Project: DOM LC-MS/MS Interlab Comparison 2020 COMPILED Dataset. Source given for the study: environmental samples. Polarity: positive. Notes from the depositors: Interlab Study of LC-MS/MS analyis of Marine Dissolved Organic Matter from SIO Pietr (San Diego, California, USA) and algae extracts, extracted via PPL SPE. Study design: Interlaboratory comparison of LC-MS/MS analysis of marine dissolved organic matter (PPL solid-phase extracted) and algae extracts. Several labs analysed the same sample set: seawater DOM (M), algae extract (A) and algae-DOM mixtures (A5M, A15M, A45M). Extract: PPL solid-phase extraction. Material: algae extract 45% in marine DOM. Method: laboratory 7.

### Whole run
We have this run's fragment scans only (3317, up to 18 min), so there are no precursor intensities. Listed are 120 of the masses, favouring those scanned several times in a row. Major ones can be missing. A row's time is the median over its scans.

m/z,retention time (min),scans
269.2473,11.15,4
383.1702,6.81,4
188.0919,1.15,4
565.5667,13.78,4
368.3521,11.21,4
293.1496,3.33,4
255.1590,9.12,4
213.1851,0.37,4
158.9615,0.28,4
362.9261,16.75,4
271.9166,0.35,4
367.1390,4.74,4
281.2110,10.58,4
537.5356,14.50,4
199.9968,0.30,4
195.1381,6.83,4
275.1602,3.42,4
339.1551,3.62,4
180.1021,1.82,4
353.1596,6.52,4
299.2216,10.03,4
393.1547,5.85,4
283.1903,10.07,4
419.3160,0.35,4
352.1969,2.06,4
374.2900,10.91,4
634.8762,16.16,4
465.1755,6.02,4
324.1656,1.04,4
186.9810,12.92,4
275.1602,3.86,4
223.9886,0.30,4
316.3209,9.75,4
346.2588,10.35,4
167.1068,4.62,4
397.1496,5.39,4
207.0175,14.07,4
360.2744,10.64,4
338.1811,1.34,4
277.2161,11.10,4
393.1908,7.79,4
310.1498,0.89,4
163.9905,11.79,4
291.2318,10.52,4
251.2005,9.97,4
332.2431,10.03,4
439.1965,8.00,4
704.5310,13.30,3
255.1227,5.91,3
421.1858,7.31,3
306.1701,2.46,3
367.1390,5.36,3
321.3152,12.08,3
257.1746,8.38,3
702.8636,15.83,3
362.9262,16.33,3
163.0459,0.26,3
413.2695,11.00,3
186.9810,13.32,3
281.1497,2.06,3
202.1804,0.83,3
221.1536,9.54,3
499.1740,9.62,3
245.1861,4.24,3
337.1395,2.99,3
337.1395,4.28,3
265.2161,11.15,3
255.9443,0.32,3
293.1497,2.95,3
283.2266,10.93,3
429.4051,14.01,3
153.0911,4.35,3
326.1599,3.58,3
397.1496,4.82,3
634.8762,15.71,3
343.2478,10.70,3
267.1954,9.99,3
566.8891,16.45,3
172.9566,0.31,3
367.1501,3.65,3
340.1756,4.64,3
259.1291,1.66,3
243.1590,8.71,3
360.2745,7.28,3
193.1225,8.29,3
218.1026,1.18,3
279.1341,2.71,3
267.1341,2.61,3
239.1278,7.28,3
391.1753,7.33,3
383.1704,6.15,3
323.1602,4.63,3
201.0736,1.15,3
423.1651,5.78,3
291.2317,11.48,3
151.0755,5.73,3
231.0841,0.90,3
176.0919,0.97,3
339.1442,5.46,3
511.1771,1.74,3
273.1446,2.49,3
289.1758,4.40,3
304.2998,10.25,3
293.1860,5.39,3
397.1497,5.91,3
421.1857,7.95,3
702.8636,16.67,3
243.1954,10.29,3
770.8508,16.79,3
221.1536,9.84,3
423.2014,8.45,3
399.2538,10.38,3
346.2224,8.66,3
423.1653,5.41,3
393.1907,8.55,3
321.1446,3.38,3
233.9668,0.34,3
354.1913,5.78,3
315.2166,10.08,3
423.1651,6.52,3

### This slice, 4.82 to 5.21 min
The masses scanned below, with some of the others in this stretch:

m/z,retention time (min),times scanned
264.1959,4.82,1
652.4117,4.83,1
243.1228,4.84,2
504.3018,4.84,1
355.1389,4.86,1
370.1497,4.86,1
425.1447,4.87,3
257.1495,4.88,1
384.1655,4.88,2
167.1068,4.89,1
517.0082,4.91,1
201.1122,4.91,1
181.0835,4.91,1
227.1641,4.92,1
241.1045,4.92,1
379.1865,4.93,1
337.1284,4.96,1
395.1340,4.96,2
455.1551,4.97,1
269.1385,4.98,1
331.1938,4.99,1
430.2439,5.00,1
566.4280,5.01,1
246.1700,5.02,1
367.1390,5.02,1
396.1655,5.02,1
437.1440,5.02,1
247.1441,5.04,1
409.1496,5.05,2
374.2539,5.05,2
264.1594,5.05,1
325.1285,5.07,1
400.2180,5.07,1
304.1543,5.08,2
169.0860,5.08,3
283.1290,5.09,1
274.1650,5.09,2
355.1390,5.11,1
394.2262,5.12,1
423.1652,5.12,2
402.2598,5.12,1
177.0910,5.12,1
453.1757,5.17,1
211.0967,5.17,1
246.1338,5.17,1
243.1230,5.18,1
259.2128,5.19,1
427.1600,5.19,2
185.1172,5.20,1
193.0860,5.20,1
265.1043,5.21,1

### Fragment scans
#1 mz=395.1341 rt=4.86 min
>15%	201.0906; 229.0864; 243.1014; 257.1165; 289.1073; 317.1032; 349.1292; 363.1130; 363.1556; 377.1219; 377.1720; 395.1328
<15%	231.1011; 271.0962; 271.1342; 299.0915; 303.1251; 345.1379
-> Mass differences fit CH2O2 to 349.1292. C19H23O9+; most likely C19H22O9 as [M+H]+. No structure assigned.

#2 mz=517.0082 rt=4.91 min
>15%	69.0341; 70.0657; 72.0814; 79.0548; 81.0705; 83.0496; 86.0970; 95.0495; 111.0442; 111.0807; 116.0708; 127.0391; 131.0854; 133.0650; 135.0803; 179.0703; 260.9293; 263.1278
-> Fragments with one fitting formula: 116.0708 C5H10NO2+, 95.0495 C6H7O+, 86.0970 C5H12N+, 83.0496 C5H7O+, 72.0814 C4H10N+. Possible markers: 86.0970 (leucine or isoleucine immonium).

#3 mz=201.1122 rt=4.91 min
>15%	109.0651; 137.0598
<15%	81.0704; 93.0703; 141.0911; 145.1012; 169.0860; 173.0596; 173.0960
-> C10H17O4+; most likely C10H16O4 as [M+H]+. No structure assigned.

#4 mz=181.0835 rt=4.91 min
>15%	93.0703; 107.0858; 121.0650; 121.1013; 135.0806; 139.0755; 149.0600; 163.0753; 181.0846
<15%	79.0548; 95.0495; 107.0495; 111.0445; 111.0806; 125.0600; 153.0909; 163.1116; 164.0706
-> Ion formula probably C8H14NaO3+.

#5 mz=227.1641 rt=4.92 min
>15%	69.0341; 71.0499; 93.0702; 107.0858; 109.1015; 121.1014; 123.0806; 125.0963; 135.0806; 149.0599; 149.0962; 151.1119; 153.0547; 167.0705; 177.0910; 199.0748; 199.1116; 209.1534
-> Mass differences fit H2O to 209.1534. Fragments with one fitting formula: 151.1119 C10H15O+, 125.0963 C8H13O+, 123.0806 C8H11O+, 109.1015 C8H13+, 107.0858 C8H11+.

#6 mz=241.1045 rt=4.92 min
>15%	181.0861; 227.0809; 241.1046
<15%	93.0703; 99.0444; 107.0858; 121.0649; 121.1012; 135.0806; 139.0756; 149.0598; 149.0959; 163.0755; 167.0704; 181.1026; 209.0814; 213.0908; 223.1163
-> Ion formula probably C10H18NaO5+. This ion alone may not settle the call.

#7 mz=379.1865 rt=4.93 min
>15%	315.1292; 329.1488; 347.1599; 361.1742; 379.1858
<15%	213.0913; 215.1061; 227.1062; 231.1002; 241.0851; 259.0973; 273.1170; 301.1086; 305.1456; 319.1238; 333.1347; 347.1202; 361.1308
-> No annotation.

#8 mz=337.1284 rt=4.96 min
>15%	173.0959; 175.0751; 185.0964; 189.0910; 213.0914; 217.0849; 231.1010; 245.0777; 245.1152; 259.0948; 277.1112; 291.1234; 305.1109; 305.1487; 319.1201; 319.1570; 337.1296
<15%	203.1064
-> Mass differences fit CH2O2 to 291.1234, C6H10O5 to 175.0751. C17H21O7+; most likely C17H20O7 as [M+H]+. No structure assigned. A better scan would help confirm this.

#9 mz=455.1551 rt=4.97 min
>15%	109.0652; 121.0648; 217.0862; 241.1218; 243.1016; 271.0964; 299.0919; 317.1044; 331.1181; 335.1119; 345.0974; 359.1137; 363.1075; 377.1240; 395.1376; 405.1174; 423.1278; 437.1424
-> C21H27O11+; most likely C21H26O11 as [M+H]+. No structure assigned.

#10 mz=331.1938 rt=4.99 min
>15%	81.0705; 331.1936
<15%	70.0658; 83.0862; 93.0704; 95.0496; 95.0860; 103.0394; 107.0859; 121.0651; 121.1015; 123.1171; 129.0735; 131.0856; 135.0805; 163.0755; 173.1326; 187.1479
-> Fragments with one fitting formula: 173.1326 C13H17+, 107.0859 C8H11+, 95.0860 C7H11+, 93.0704 C7H9+, 81.0705 C6H9+.

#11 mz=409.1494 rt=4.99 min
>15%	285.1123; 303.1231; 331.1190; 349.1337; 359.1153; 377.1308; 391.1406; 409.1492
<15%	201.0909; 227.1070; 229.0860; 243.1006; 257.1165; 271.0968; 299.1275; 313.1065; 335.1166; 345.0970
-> Mass differences fit H2O to 391.1406, C6H12O6 to 229.0860. C20H25O9+; most likely C20H24O9 as [M+H]+. No structure assigned.

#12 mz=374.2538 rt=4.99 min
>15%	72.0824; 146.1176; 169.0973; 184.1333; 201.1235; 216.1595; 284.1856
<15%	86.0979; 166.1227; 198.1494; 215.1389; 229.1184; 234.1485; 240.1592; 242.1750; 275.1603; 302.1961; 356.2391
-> C19H36NO6+; most likely C19H35NO6 as [M+H]+. No structure assigned.

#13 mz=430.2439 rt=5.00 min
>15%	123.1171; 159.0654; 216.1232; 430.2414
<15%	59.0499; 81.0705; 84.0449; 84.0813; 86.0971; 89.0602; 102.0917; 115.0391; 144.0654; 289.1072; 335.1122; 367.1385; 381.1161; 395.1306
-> Ion formula probably C21H36NO8+.

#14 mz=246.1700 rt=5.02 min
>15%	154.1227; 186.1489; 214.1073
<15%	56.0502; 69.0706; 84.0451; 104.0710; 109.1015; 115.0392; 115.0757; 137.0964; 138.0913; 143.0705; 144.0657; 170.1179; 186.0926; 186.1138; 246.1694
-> Mass differences fit C2H4O2 to 186.1489. Ion formula C12H24NO4+; adduct and structure open. A better scan would help confirm this.

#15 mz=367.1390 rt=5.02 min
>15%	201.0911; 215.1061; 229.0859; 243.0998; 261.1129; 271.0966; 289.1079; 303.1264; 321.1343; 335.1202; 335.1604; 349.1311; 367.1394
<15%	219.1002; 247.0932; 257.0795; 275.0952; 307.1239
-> Mass differences fit CH2O2 to 321.1343. Ion formula C18H23O8+; adduct and structure open.

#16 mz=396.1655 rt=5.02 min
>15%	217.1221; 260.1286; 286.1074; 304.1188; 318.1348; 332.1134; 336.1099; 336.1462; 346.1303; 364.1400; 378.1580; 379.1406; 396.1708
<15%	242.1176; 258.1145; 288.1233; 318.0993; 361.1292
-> Mass differences fit NH3 to 379.1406, CH4O to 364.1400, H2O + NH3 to 361.1292, C2H4O2 to 336.1462.

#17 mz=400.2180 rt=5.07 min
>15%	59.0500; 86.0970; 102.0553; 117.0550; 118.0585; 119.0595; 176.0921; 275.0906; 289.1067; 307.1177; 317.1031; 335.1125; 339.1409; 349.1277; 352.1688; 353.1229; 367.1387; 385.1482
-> Ion formula C16H34NO10+; adduct and structure open. Class: Carboxylic acids and derivatives. A better scan would help confirm this.

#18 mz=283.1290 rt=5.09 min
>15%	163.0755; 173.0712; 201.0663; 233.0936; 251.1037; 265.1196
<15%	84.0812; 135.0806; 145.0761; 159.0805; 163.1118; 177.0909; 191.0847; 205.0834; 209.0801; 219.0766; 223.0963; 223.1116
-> C13H19N2O5+; most likely C13H18N2O5 as [M+H]+. No structure assigned.

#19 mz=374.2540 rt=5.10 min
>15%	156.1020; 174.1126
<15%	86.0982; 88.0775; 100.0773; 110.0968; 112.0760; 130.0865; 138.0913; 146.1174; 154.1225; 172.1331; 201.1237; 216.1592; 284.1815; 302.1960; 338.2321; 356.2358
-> C19H36NO6+; most likely C19H35NO6 as [M+H]+. No structure assigned.

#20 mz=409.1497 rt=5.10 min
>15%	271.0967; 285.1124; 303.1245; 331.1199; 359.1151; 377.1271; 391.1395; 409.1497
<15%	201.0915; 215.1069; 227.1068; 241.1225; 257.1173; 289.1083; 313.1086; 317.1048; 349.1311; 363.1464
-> Mass differences fit H2O to 391.1395, CH2O2 to 363.1464. C20H25O9+; most likely C20H24O9 as [M+H]+. No structure assigned.

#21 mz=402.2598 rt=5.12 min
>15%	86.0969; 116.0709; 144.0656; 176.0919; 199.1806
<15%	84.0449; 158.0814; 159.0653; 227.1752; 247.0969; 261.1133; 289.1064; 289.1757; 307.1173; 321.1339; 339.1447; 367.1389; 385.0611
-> C19H36N3O6+; most likely C19H35N3O6 as [M+H]+. No structure assigned. Class: Polypeptides.

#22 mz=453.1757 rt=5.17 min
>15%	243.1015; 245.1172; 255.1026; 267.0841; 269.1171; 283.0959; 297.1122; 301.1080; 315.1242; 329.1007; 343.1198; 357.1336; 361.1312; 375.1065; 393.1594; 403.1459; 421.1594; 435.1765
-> Unknown.

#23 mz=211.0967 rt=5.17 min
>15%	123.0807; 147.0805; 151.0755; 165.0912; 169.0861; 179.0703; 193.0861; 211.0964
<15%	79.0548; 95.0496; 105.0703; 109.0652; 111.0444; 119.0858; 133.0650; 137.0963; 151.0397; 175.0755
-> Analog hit: Hydroxyphenyllactic acid | O=C(O)C(O)Cc1ccc(O)cc1 | [M+H]+ | delta +28.0313 | +C2H4. Ion C11H15O4+, neutral C11H14O4. Treat the relationship as a lead only.

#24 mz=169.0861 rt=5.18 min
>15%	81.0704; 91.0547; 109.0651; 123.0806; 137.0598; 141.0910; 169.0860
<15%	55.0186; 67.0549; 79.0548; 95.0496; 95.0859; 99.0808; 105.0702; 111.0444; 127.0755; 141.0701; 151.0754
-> Ion formula C9H13O3+; adduct and structure open.

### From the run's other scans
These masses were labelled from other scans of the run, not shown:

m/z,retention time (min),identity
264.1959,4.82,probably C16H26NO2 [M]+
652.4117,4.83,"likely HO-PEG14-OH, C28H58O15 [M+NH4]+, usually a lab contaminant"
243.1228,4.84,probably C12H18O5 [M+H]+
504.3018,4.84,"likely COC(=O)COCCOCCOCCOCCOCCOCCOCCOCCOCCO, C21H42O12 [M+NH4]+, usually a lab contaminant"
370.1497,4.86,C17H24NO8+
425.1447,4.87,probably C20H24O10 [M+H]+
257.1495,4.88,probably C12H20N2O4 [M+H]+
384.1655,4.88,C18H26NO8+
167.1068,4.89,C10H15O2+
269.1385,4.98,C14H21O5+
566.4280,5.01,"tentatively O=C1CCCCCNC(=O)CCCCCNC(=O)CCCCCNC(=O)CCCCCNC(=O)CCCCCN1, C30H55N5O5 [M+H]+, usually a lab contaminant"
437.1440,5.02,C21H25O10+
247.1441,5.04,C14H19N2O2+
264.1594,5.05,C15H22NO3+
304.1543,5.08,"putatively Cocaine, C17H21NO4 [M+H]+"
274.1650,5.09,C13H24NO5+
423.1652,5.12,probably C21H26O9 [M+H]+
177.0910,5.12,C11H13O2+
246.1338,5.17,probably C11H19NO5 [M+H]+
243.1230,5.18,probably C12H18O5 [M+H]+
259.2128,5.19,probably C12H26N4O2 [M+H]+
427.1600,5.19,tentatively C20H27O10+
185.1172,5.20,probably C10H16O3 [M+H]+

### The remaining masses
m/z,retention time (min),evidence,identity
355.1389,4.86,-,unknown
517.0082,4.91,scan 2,unknown
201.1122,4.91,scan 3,probably C10H16O4 [M+H]+
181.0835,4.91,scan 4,tentatively C8H14NaO3+
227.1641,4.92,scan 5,unknown
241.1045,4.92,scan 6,tentatively C10H18NaO5+
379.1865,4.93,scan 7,unknown
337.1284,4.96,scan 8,probably C17H20O7 [M+H]+
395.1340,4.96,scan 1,probably C19H22O9 [M+H]+
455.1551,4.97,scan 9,probably C21H26O11 [M+H]+
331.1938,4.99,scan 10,unknown
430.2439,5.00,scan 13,tentatively C21H36NO8+
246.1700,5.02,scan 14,probably C12H24NO4+
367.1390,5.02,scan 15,C18H23O8+
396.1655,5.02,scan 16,unknown
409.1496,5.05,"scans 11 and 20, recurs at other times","probably C20H24O9 [M+H]+ (perhaps background, or a peak's tail)"
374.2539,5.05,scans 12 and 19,probably C19H35NO6 [M+H]+
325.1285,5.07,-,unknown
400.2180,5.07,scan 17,probably C16H34NO10+
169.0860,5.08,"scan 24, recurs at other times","C9H13O3+ (perhaps background, or a peak's tail)"
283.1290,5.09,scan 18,probably C13H18N2O5 [M+H]+
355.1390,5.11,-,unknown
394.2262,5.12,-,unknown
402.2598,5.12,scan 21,probably C19H35N3O6 [M+H]+
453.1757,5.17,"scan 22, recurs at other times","unknown (perhaps background, or a peak's tail)"
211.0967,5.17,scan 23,probably C11H14O4 [M+H]+
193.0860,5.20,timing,probably [M+H-H2O]+ of the molecule that gives 211.0967 (C11H14O4)
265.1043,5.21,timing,probably [M+Na]+ of the molecule that gives 243.1230 (C12H18O5)

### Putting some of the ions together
- At 5.17 min, 2 masses probably come from one molecule, C11H14O4: 211.0967 [M+H]+ and 193.0860 [M+H-H2O]+.
- At 5.18 min, 2 masses probably come from one molecule, C12H18O5: 243.1230 [M+H]+ and 265.1043 [M+Na]+.